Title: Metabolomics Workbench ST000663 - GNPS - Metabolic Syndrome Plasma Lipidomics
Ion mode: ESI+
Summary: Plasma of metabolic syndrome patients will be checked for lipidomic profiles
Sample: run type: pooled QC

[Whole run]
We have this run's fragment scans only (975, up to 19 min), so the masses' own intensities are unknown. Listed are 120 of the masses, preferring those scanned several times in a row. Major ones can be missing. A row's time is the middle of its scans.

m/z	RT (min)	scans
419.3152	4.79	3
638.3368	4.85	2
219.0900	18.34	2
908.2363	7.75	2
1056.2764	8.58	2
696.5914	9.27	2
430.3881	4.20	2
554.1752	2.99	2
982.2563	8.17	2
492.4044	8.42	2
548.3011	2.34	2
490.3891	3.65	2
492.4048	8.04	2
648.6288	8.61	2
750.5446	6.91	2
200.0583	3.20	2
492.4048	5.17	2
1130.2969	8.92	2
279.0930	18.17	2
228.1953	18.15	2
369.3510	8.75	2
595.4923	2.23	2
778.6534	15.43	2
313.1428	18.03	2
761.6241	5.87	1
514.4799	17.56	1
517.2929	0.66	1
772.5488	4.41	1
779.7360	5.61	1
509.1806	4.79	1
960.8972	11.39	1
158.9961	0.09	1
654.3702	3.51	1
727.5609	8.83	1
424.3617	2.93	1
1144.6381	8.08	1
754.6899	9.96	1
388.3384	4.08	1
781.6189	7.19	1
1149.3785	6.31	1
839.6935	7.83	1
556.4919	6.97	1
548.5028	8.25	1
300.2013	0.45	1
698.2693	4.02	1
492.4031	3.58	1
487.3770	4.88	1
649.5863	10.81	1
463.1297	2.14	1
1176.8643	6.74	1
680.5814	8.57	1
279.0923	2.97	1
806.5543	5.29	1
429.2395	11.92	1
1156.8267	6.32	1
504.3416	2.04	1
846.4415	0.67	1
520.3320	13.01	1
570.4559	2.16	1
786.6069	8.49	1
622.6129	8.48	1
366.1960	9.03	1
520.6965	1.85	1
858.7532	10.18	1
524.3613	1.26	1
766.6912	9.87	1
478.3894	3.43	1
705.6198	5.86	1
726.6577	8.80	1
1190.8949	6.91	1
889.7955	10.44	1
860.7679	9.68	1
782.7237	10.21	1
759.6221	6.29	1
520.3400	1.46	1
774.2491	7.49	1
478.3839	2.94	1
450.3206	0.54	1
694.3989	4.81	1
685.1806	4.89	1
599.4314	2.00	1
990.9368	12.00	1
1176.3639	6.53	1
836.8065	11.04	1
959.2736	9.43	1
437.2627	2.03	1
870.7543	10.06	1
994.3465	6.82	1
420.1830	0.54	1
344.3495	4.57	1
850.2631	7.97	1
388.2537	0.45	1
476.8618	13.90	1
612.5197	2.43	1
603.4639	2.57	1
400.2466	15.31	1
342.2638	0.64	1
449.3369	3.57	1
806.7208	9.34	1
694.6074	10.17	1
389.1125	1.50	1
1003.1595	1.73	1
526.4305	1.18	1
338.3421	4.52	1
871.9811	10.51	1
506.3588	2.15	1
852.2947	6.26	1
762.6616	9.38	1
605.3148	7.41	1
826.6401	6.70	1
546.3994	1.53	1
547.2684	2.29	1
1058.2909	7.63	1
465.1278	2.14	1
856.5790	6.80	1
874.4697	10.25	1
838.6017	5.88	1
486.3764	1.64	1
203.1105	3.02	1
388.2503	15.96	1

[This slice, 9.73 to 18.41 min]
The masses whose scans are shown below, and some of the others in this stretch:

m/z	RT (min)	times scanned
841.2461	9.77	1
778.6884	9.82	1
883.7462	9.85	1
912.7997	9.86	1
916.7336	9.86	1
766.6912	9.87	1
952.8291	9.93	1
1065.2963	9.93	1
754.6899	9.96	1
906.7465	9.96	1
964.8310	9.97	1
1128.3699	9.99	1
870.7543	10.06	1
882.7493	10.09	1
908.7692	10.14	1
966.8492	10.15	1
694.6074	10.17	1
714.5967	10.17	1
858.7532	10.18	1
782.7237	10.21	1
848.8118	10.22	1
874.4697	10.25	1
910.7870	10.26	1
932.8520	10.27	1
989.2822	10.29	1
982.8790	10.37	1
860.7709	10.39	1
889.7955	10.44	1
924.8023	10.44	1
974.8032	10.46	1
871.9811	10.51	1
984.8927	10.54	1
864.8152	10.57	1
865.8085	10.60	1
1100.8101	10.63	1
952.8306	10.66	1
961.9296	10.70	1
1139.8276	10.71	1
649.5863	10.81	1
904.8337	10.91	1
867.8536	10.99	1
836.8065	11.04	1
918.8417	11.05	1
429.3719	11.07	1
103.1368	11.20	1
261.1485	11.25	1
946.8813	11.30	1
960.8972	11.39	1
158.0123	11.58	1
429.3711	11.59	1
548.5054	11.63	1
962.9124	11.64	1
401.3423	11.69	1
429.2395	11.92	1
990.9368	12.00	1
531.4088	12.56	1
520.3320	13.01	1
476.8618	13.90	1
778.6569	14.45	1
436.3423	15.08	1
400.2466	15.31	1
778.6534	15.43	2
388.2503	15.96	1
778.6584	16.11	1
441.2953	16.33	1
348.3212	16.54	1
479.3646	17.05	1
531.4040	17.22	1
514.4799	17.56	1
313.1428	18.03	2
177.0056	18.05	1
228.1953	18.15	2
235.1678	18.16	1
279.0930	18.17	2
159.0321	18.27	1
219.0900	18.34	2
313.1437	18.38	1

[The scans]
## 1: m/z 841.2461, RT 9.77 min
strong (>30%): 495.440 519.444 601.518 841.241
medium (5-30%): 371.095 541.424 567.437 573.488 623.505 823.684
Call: Likely siloxane background ion. A better scan would help confirm this.

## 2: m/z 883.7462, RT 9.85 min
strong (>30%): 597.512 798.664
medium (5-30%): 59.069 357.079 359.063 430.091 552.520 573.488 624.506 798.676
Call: Ion formula probably C55H99N2O6+. This ion alone may not settle the call.
Peaks:
  m/z 798.676 C54H88NO3+
  m/z 798.664 C50H88NO6+ loss of C5H11N
  m/z 624.506 C36H68N2O6+•
  m/z 597.512 C36H69O6+

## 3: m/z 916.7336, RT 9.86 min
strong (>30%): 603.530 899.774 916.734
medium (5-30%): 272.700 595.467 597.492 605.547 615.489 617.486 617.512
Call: Ion formula C59H98NO6+; adduct and structure open. A better scan would help confirm this.

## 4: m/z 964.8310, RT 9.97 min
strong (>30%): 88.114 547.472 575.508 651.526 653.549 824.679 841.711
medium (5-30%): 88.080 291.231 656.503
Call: Ion formula probably C62H110NO6+.
Peaks:
  m/z 841.711 C53H95NO6+•
  m/z 824.679 C52H90NO6+
  m/z 656.503 C41H68O6+•
  m/z 653.549 C43H73O4+
  m/z 651.526 C42H69NO4+•
  m/z 575.508 C40H65NO+•
  m/z 547.472 C35H63O4+
  m/z 291.231 C19H31O2+

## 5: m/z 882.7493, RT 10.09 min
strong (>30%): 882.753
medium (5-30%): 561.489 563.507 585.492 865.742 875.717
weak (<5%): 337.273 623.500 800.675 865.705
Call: Ion formula probably C56H100NO6+. Likely class: Glycerolipids.
Peaks:
  m/z 882.753 precursor
  m/z 800.675 C50H90NO6+ loss of C6H10
  m/z 623.500 C41H67O4+
  m/z 585.492 C38H65O4+
  m/z 561.489 C36H65O4+
  m/z 337.273 C21H37O3+

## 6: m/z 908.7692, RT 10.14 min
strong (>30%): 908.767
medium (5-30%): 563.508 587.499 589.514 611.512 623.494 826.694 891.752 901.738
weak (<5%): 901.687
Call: Ion formula C58H102NO6+; adduct and structure open.

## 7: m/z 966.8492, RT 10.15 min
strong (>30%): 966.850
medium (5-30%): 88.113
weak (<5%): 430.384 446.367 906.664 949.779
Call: Ion formula probably C62H112NO6+.
Peaks:
  m/z 966.850 precursor
  m/z 430.384 C29H50O2+•

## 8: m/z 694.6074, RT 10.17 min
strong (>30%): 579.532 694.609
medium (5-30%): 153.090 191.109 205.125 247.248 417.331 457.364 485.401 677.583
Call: Mass differences fit NH3 to 677.583.

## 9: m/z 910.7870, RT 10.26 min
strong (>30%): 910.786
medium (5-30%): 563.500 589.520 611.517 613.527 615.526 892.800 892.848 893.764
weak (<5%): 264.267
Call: Ion formula probably C58H104NO6+. A better scan would help confirm this.

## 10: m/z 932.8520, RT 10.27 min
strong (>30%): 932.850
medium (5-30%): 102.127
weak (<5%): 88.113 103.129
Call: Ion formula probably C59H112NO6+. What was isolated is the M+2 isotope of that ion.

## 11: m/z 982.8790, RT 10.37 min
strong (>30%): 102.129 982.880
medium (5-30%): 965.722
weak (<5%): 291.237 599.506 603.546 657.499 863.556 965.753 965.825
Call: Ion formula probably C63H116NO6+.
Peaks:
  m/z 982.880 precursor
  m/z 599.506 C39H67O4+

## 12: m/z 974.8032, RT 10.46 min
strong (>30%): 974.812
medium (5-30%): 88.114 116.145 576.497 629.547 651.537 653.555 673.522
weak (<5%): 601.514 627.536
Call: Ion formula probably C63H106NO6+. What was isolated is the M+2 isotope of that ion.

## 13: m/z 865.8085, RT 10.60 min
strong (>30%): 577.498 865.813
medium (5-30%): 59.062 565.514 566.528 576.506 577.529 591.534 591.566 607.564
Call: Ion formula probably C54H106NO6+. What was isolated is the M+1 isotope of that ion.

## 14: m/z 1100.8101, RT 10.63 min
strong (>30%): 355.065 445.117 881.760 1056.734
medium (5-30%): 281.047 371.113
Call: Likely siloxane background ion. A better scan would help confirm this.

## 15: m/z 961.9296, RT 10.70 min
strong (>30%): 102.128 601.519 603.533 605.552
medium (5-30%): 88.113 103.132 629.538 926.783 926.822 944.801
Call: Low-mass fragments fit 102.128 C6H16N+, 88.113 C5H14N+.

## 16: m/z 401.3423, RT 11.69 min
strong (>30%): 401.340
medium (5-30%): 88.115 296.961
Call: Ion formula probably C27H45O2+. A better scan would help confirm this.

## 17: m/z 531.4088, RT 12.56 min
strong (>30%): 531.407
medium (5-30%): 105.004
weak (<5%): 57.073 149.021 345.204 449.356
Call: Ion formula probably C30H59O5S+. A better scan would help confirm this.

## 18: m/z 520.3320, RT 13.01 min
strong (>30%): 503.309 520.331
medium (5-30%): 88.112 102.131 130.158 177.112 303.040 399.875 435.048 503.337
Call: Ion formula probably C22H50NO12+. This spectrum alone may not be enough to confirm it.
Peaks:
  m/z 520.331 precursor
  m/z 503.309 C22H47O12+ loss of NH3
  m/z 177.112 C8H17O4+

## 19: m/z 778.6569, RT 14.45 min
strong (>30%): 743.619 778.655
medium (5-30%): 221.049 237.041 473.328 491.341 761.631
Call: Mass differences fit NH3 to 761.631, H2O + NH3 to 743.619.

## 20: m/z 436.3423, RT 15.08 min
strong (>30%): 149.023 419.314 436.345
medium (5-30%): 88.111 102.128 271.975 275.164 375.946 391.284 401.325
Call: Ion formula probably C26H46NO4+. This spectrum alone may not be enough to confirm it.
Peaks:
  m/z 436.345 precursor
  m/z 419.314 C26H43O4+ loss of NH3
  m/z 391.284 C24H39O4+ loss of C2H7N
  m/z 149.023 C8H5O3+

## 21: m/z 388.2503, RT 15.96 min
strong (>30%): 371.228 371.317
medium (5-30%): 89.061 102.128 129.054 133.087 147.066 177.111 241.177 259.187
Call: Low-mass fragments fit 133.087 C6H13O3+, 102.128 C6H16N+, 89.061 C4H9O2+.

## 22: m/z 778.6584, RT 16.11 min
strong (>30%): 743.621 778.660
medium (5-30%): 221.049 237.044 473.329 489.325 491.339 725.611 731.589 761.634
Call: Mass differences fit NH3 to 761.634, H2O + NH3 to 743.621.

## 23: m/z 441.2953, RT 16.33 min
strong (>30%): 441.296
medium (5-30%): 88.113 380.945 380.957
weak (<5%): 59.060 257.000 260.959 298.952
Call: Low-mass fragments fit 88.113 C5H14N+, 59.060 C2H7N2+.

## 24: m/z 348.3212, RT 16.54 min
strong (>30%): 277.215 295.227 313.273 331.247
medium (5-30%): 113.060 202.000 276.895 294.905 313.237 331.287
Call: Low-mass fragments fit 113.060 C6H9O2+.

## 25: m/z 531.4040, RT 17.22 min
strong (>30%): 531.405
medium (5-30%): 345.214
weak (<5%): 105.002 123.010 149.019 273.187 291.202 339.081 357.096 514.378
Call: Ion formula probably C33H55O5+. This spectrum alone may not be enough to confirm it.

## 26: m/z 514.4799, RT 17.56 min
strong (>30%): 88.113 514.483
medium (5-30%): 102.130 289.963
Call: Low-mass fragments fit 88.113 C5H14N+. Ranked ion formulas (unconfirmed): C31H64NO4+ 0.30.

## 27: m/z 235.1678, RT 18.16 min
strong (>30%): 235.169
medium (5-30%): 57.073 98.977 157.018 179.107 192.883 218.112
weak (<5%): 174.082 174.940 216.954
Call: Ion formula probably C15H23O2+. A better scan would help confirm this.

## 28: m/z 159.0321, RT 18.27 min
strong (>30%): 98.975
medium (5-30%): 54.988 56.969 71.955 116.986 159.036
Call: Likely inorganic or metal-containing ion.

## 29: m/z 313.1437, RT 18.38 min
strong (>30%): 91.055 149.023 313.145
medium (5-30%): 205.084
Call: [M+H]+ of C19H20O4: Benzyl butyl phthalate, CCCCOC(=O)c1ccccc1C(=O)OCc1ccccc1, or an isomer much like it. Likely class: Benzene and substituted derivatives.
Peaks:
  m/z 313.145 precursor
  m/z 149.023 C8H5O3+
  m/z 91.055 C7H7+
Candidates for C19H20O4 [M+H]+, with the chance of each:
  Benzyl butyl phthalate, CCCCOC(=O)c1ccccc1C(=O)OCc1ccccc1, p=0.42
  something else, p=0.58

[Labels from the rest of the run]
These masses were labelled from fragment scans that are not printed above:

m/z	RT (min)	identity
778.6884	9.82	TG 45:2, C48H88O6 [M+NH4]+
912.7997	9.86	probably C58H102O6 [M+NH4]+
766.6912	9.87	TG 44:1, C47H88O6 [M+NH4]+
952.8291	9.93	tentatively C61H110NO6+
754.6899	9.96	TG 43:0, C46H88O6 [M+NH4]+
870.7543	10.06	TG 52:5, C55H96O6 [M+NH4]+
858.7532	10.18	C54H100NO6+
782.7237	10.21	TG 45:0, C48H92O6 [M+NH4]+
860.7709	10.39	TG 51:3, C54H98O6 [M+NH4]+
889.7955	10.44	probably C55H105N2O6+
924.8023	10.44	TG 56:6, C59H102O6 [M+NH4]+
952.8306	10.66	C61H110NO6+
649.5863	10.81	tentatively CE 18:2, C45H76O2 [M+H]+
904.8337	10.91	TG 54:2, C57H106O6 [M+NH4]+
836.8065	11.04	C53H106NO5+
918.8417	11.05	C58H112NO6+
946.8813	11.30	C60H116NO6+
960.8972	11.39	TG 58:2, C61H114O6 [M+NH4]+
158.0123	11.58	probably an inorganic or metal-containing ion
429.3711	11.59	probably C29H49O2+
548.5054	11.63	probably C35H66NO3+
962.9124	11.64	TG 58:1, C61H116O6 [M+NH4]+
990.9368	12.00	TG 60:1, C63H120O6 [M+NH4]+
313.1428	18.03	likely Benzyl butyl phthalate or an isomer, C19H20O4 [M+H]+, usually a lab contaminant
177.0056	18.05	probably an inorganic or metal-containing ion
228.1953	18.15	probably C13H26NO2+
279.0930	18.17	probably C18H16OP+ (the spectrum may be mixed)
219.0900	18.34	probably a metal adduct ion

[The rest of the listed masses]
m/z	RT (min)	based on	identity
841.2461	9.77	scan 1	probably a siloxane background ion
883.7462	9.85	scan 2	tentatively C55H99N2O6+
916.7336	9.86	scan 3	probably C59H98NO6+
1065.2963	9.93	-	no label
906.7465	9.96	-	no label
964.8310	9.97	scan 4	tentatively C62H110NO6+
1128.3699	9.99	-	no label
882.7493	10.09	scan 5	tentatively C56H100NO6+
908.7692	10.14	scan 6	probably C58H102NO6+
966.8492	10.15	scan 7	tentatively C62H112NO6+
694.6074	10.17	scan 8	no label
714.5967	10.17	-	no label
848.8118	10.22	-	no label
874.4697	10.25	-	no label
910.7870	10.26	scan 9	tentatively C58H104NO6+
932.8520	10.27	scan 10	perhaps an isotope peak of C59H112NO6+
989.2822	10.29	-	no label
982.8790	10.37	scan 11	tentatively C63H116NO6+
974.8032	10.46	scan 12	perhaps an isotope peak of C63H106NO6+
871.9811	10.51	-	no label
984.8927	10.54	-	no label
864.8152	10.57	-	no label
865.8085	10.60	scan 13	perhaps an isotope peak of C54H106NO6+
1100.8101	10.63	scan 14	probably a siloxane background ion
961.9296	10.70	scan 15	no label
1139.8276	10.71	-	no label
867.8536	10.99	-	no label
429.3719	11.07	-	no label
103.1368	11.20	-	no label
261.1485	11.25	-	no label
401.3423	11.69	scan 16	tentatively C27H45O2+
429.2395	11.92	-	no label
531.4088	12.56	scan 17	tentatively C30H59O5S+
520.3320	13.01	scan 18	tentatively C22H50NO12+
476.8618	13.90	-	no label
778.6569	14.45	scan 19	no label
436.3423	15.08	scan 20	tentatively C26H46NO4+
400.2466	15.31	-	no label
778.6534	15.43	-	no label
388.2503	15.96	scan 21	no label
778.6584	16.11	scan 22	no label
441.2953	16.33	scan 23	no label
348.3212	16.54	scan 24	no label
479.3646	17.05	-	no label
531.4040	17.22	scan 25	tentatively C33H55O5+
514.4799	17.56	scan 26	no label
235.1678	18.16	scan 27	tentatively C15H23O2+
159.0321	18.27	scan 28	probably an inorganic or metal-containing ion
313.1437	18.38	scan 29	Benzyl butyl phthalate or an isomer, C19H20O4 [M+H]+, usually a lab contaminant